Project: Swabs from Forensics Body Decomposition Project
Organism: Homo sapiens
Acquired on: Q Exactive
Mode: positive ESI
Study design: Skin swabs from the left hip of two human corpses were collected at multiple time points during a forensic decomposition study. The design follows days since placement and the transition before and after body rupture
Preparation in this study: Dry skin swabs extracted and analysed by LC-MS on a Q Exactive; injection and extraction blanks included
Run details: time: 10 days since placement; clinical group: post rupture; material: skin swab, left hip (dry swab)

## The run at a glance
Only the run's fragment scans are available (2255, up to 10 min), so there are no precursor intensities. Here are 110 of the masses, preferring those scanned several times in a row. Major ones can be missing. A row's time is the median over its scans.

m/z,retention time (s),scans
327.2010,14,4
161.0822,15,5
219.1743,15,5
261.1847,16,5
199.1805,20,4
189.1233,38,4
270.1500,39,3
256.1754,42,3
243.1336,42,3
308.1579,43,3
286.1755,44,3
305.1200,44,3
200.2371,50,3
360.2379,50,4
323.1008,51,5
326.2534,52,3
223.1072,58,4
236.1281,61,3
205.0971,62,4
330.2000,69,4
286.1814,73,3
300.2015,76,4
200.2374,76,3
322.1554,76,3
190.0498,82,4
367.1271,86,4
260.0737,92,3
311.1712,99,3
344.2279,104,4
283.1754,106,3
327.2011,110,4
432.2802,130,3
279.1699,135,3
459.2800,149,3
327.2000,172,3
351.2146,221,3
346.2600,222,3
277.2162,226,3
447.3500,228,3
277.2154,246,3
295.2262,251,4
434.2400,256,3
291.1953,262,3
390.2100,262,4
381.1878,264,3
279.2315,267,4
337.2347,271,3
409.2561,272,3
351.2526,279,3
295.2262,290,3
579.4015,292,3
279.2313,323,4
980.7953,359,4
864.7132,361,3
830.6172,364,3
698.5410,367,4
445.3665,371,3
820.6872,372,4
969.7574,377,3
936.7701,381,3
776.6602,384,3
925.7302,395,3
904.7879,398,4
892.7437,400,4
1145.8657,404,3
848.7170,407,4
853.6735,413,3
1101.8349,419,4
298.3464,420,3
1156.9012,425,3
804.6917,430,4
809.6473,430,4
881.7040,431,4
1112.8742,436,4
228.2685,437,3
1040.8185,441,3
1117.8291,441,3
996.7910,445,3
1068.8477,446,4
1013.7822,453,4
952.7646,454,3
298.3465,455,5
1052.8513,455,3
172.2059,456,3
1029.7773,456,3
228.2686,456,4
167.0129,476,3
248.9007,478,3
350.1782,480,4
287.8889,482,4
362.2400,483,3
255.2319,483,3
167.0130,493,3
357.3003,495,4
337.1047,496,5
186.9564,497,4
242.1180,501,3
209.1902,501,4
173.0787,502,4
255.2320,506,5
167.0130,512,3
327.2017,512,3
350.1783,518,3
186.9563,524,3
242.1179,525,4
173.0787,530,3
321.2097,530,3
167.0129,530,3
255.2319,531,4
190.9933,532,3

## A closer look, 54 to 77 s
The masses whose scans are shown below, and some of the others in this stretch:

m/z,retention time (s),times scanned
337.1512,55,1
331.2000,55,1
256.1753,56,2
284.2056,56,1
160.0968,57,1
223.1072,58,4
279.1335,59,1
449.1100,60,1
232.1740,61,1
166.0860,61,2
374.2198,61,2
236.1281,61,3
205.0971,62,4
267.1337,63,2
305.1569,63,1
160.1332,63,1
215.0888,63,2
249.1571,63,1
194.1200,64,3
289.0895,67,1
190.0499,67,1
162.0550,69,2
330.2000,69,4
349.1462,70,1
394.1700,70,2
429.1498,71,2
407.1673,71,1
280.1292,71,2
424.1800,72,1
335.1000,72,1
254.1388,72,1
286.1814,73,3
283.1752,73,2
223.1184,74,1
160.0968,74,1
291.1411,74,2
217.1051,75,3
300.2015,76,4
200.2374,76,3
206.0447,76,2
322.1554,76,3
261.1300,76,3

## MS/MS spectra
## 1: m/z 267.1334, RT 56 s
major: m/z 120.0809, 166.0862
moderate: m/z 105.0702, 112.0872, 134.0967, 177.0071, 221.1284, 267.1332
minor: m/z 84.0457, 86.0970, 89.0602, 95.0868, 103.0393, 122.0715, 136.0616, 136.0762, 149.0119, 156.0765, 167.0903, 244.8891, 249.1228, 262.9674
[M+H]+ of C13H18N2O4; a weak lead is H-Thr-Phe-OH, CC(O)C(N)C(=O)NC(Cc1ccccc1)C(=O)O or something close to it. Estimated probability 0.56.
Fragment ions:
  267.1332 C13H19N2O4+ precursor
  249.1228 C13H17N2O3+ loss of H2O
  221.1284 C12H17N2O2+ loss of CH2O2
  166.0862 C9H12NO2+
  136.0762 C8H10NO+
  136.0616 C4H10NO4+
  134.0967 C9H12N+
  120.0809 C8H10N+
  105.0702 C8H9+
  103.0393 C4H7O3+
  89.0602 C4H9O2+
  86.0970 C5H12N+
Ranked candidates for C13H18N2O4 [M+H]+:
  H-Thr-Phe-OH, CC(O)C(N)C(=O)NC(Cc1ccccc1)C(=O)O: 0.36
  something else: 0.64

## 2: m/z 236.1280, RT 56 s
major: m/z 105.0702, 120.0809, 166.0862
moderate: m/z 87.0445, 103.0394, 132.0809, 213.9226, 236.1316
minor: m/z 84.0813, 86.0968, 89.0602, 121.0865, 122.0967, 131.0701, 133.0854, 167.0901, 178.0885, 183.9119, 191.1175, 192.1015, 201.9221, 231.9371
[M+H]+ of C13H17NO3; a weak lead is Phe-C4:0, CCCC(=O)NC(Cc1ccccc1)C(=O)O or something close to it. Estimated probability 0.53.
Fragment ions:
  192.1015 C11H14NO2+ loss of C2H4O
  166.0862 C9H12NO2+ loss of C4H6O
  132.0809 C9H10N+
  131.0701 C6H11O3+
  122.0967 C8H12N+
  120.0809 C8H10N+
  105.0702 C8H9+
  103.0394 C4H7O3+
  87.0445 C4H7O2+
  86.0968 C5H12N+
  84.0813 C5H10N+
Ranked candidates for C13H17NO3 [M+H]+:
  Phe-C4:0, CCCC(=O)NC(Cc1ccccc1)C(=O)O: 0.23
  2-(2-methylpropanoylamino)-3-phenylpropanoic acid, CC(C)C(=O)NC(Cc1ccccc1)C(=O)O: 0.06
  something else: 0.71

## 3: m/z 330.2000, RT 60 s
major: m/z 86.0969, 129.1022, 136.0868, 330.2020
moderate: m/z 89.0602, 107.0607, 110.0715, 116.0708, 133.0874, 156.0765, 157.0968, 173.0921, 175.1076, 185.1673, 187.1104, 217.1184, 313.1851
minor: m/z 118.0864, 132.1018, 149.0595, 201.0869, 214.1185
Fragments with one fitting formula: 136.0868 C7H10N3+, 118.0864 C5H12NO2+, 116.0708 C5H10NO2+, 107.0607 C6H7N2+, 89.0602 C4H9O2+, 86.0969 C5H12N+. Possible markers: 89.0602 (polyethylene glycol unit), 86.0969 (leucine or isoleucine immonium).

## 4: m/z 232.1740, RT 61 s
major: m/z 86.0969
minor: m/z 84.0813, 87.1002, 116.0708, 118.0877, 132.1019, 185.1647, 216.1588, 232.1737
C11H23N2O3+; most likely C11H22N2O3 as [M+H]+. No structure assigned. Estimated probability 0.85. Likely class: Carboxylic acids and derivatives. What was isolated is the M+1 isotope of that ion.

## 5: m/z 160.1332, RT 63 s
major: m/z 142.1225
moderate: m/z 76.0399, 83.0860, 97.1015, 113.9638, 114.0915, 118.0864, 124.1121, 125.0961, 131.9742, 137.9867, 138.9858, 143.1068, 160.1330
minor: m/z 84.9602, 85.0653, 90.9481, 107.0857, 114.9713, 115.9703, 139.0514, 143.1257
The ion is C8H18NO2+. This scan alone may not settle the call. Estimated probability 0.98.
Fragment ions:
  160.1330 C8H18NO2+ precursor
  143.1068 C8H15O2+ loss of NH3
  142.1225 C8H16NO+ loss of H2O
  125.0961 C8H13O+ loss of H2O + NH3
  124.1121 C8H14N+ loss of 2 H2O
  118.0864 C5H12NO2+ loss of C3H6
  114.0915 C6H12NO+ loss of C2H6O
  107.0857 C8H11+ loss of 2 H2O + NH3
  97.1015 C7H13+ loss of CH5NO2
  85.0653 C5H9O+ loss of C3H9NO
  83.0860 C6H11+ loss of C2H7NO2
  76.0399 C2H6NO2+ loss of C6H12

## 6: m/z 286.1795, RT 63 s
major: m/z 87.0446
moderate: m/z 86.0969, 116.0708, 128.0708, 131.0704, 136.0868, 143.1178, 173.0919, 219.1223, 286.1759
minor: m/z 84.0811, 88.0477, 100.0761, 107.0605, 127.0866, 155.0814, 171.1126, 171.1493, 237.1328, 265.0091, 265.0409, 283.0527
Fragments with one fitting formula: 136.0868 C7H10N3+, 116.0708 C5H10NO2+, 107.0605 C6H7N2+, 100.0761 C5H10NO+, 87.0446 C4H7O2+, 86.0969 C5H12N+, 84.0811 C5H10N+. Possible markers: 86.0969 (leucine or isoleucine immonium). Ranked ion formulas (unconfirmed): C18H24NO2+ 0.18.

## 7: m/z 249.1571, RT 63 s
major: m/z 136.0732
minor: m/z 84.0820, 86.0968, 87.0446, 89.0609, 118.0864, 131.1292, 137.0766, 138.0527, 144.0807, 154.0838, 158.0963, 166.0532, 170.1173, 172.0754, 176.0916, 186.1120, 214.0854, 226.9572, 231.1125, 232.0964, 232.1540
Best ion formula, uncertain: C12H22N2NaO2+. Estimated probability 0.51.
Fragment ions:
  170.1173 C9H16NO2+ loss of C3H6NNa
  158.0963 C11H12N+
  154.0838 C6H13NNaO2+ loss of C6H9N
  138.0527 C5H9NNaO2+
  136.0732 C6H11NNaO+
  118.0864 C5H12NO2+

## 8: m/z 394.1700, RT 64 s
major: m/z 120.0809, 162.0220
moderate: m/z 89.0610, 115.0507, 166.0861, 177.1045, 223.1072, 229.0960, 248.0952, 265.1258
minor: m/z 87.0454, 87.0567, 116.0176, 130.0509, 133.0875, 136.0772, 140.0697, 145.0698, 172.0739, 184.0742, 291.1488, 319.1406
Mass differences fit C2H5NO2 to 319.1406. Fragments with one fitting formula: 130.0509 C5H8NO3+, 120.0809 C8H10N+. Possible markers: 120.0809 (phenylalanine immonium).

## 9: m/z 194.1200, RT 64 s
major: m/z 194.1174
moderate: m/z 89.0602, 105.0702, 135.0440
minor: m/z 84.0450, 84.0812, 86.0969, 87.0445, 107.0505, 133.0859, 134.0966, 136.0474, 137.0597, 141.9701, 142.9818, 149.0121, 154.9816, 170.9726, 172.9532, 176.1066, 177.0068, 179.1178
C11H16NO2+; most likely C11H15NO2 as [M+H]+. No structure assigned. Estimated probability 0.83.
Fragment ions:
  194.1174 C11H16NO2+ precursor
  176.1066 C11H14NO+ loss of H2O
  137.0597 C8H9O2+ loss of C3H7N
  135.0440 C8H7O2+ loss of C3H9N
  134.0966 C9H12N+ loss of C2H4O2
  105.0702 C8H9+ loss of C3H7NO2
  87.0445 C4H7O2+
  86.0969 C5H12N+
  84.0812 C5H10N+
  84.0450 C4H6NO+

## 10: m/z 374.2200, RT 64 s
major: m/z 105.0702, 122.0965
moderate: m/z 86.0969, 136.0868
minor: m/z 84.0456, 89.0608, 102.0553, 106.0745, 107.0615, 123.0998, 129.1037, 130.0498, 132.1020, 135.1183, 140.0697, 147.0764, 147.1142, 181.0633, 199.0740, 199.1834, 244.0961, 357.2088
Fragments with one fitting formula: 147.0764 C5H11N2O3+, 136.0868 C7H10N3+, 130.0498 C5H8NO3+, 122.0965 C8H12N+, 105.0702 C8H9+, 102.0553 C4H8NO2+, 86.0969 C5H12N+. Possible markers: 86.0969 (leucine or isoleucine immonium).

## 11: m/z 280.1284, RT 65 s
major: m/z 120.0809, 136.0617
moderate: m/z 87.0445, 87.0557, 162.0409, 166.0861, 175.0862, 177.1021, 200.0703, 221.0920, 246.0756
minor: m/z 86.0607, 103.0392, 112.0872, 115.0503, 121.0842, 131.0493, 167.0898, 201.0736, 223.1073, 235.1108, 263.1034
[M+H]+ of C13H17N3O4; a weak lead is asparaginyl-phenylalanine, NC(=O)CC(N)C(=O)NC(Cc1ccccc1)C(=O)O or something close to it. Estimated probability 0.57.
Fragment ions:
  263.1034 C13H15N2O4+ loss of NH3
  223.1073 C11H15N2O3+ loss of C2H3NO
  221.0920 C11H13N2O3+ loss of C2H5NO
  200.0703 C12H10NO2+
  177.1021 C10H13N2O+
  175.0862 C10H11N2O+
  166.0861 C9H12NO2+
  131.0493 C9H7O+
  120.0809 C8H10N+
  115.0503 C4H7N2O2+
  112.0872 C5H10N3+
  103.0392 C4H7O3+
  87.0557 C3H7N2O+
  87.0445 C4H7O2+
  86.0607 C4H8NO+

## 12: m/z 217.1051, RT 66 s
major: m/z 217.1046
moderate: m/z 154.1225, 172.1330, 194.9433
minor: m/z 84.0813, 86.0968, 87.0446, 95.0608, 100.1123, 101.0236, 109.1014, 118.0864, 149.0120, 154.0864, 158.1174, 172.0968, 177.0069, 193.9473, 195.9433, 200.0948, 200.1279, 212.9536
Likely inorganic or metal-containing ion. This scan alone may not settle the call. Estimated probability 0.77.

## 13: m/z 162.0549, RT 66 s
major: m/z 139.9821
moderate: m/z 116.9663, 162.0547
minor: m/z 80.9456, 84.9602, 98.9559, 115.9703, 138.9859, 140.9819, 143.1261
The ion is C9H8NO2+. Possibly formed in the source. Some main peaks are unassigned, so the spectrum may be mixed.

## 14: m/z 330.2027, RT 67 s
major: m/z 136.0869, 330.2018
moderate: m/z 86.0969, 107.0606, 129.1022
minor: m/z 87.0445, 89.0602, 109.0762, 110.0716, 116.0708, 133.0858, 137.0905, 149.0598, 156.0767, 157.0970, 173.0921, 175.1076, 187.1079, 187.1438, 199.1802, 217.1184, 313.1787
Best ion formula, uncertain: C15H28N3O5+. The call may need more than this one scan. Estimated probability 0.53.
Fragment ions:
  330.2018 C15H28N3O5+ precursor
  217.1184 C9H17N2O4+
  199.1802 C11H23N2O+
  187.1438 C9H19N2O2+
  187.1079 C8H15N2O3+
  175.1076 C7H15N2O3+
  173.0921 C7H13N2O3+
  157.0970 C7H13N2O2+
  156.0767 C6H10N3O2+
  149.0598 C9H9O2+
  136.0869 C7H10N3+
  129.1022 C6H13N2O+
  116.0708 C5H10NO2+
  110.0716 C5H8N3+
  107.0606 C6H7N2+
  89.0602 C4H9O2+
  86.0969 C5H12N+

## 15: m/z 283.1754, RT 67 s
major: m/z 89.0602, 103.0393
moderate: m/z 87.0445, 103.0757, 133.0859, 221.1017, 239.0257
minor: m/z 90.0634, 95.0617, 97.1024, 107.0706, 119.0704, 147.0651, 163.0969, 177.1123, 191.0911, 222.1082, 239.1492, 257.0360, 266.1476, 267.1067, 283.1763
Likely Hexaethylene glycol, OCCOCCOCCOCCOCCOCCO (C12H26O7, [M+H]+). Estimated probability 0.72.
Fragment ions:
  283.1763 C12H27O7+ precursor
  221.1017 C9H17O6+
  177.1123 C8H17O4+
  147.0651 C6H11O4+
  119.0704 C5H11O3+
  107.0706 C4H11O3+
  103.0757 C5H11O2+
  103.0393 C4H7O3+
  89.0602 C4H9O2+
  87.0445 C4H7O2+
Ranked candidates for C12H26O7 [M+H]+:
  Hexaethylene glycol, OCCOCCOCCOCCOCCOCCO: 0.72
  something else: 0.28

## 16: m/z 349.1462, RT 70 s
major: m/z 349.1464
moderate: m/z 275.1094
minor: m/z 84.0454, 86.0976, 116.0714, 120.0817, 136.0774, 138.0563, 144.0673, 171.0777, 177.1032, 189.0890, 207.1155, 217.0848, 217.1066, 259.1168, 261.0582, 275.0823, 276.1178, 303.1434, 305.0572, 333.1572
Fragments with one fitting formula: 120.0817 C8H10N+, 116.0714 C5H10NO2+.

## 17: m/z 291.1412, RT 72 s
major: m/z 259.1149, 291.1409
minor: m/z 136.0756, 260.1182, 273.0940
Mass differences fit CH4O to 259.1149. Ranked ion formulas (unconfirmed): C17H23O2S+ 0.13.

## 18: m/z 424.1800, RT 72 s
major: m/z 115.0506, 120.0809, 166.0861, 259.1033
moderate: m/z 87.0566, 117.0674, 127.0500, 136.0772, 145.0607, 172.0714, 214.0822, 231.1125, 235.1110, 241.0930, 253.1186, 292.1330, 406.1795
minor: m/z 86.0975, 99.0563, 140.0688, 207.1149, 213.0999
Fragments with one fitting formula: 172.0714 C6H10N3O3+, 145.0607 C5H9N2O3+, 127.0500 C5H7N2O2+, 120.0809 C8H10N+, 99.0563 C4H7N2O+, 86.0975 C5H12N+. Possible markers: 120.0809 (phenylalanine immonium).

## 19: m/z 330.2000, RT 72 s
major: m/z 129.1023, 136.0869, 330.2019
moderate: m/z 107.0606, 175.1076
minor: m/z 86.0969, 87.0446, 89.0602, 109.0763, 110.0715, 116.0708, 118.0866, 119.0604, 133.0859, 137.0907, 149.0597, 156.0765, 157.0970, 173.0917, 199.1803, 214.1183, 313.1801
Fragments with one fitting formula: 136.0869 C7H10N3+, 118.0866 C5H12NO2+, 116.0708 C5H10NO2+, 107.0606 C6H7N2+, 89.0602 C4H9O2+, 86.0969 C5H12N+.

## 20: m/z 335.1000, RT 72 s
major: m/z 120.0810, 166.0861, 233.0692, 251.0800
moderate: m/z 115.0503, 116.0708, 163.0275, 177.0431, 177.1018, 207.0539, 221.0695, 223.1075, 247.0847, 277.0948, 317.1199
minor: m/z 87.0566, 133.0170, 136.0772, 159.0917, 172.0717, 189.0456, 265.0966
Fragments with one fitting formula: 172.0717 C6H10N3O3+, 159.0917 C10H11N2+, 120.0810 C8H10N+, 116.0708 C5H10NO2+, 115.0503 C4H7N2O2+. Possible markers: 120.0810 (phenylalanine immonium). Ranked ion formulas (unconfirmed): C12H20N2O7P+ 0.19.

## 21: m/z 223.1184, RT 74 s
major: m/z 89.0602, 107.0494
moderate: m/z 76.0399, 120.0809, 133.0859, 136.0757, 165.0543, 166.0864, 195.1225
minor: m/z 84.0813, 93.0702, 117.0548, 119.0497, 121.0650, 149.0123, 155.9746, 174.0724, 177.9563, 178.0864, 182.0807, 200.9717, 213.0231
Ranked ion formulas (unconfirmed): C10H15N4O2+ 0.56. Under C10H15N4O2+: fragment formulas: 166.0864 C9H12NO2+, 136.0757 C8H10NO+, 121.0650 C8H9O+, 120.0809 C8H10N+, 119.0497 C8H7O+, 107.0494 C7H7O+, 93.0702 C7H9+, 84.0813 C5H10N+, 76.0399 C2H6NO2+.

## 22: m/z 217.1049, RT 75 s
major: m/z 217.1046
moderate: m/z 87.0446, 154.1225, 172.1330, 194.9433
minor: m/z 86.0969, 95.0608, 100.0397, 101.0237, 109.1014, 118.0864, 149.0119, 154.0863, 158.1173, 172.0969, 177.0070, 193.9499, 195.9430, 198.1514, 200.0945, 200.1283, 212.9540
Likely inorganic or metal-containing ion. This scan alone may not settle the call. Estimated probability 0.78.

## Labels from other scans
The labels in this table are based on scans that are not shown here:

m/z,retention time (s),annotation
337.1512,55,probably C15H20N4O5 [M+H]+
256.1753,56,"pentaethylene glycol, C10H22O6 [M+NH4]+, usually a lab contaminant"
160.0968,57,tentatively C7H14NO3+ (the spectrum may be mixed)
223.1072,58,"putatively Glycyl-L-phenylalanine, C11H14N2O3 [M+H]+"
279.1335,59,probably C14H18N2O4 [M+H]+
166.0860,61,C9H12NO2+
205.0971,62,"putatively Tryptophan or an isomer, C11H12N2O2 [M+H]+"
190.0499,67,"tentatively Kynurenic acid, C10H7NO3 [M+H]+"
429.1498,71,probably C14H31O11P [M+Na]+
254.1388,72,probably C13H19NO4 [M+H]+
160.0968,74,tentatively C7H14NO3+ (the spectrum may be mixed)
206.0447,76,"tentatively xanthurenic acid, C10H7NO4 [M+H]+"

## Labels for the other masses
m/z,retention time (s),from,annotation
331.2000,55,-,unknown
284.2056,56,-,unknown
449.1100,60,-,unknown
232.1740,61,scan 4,perhaps an isotope peak of C11H23N2O3+
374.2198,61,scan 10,unknown
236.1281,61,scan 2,"tentatively Phe-C4:0 or an isomer, C13H17NO3 [M+H]+"
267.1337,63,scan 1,"tentatively H-Thr-Phe-OH or an isomer, C13H18N2O4 [M+H]+"
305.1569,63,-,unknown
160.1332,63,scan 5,probably C8H18NO2+
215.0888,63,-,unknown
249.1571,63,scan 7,tentatively C12H22N2NaO2+
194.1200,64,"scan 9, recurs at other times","probably C11H15NO2 [M+H]+ (perhaps background, or a peak's tail)"
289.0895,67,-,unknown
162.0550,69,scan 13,probably C9H8NO2+ (the spectrum may be mixed)
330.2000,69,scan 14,tentatively C15H28N3O5+
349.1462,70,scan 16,unknown
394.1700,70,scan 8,unknown
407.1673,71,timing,probably [M+H]+ of the molecule that gives 429.1498 (C14H31O11P)
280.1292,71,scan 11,"tentatively asparaginyl-phenylalanine or an isomer, C13H17N3O4 [M+H]+"
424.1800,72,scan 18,unknown
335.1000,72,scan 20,unknown
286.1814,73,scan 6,unknown
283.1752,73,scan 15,"likely Hexaethylene glycol, C12H26O7 [M+H]+, usually a lab contaminant"
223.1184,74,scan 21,unknown
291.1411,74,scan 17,unknown
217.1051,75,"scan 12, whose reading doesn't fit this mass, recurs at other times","unknown (perhaps background, or a peak's tail)"
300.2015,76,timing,"probably [M+NH4]+ of the molecule that gives 283.1752 (likely Hexaethylene glycol), usually a lab contaminant"
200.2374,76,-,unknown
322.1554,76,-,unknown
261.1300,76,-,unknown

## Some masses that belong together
- At 71 s, 2 masses probably come from one molecule, C14H31O11P: 429.1498 [M+Na]+ and 407.1673 [M+H]+.
- At 73 s, 2 masses probably come from one molecule, likely Hexaethylene glycol (C12H26O7), usually a lab contaminant: 283.1752 [M+H]+ and 300.2015 [M+NH4]+.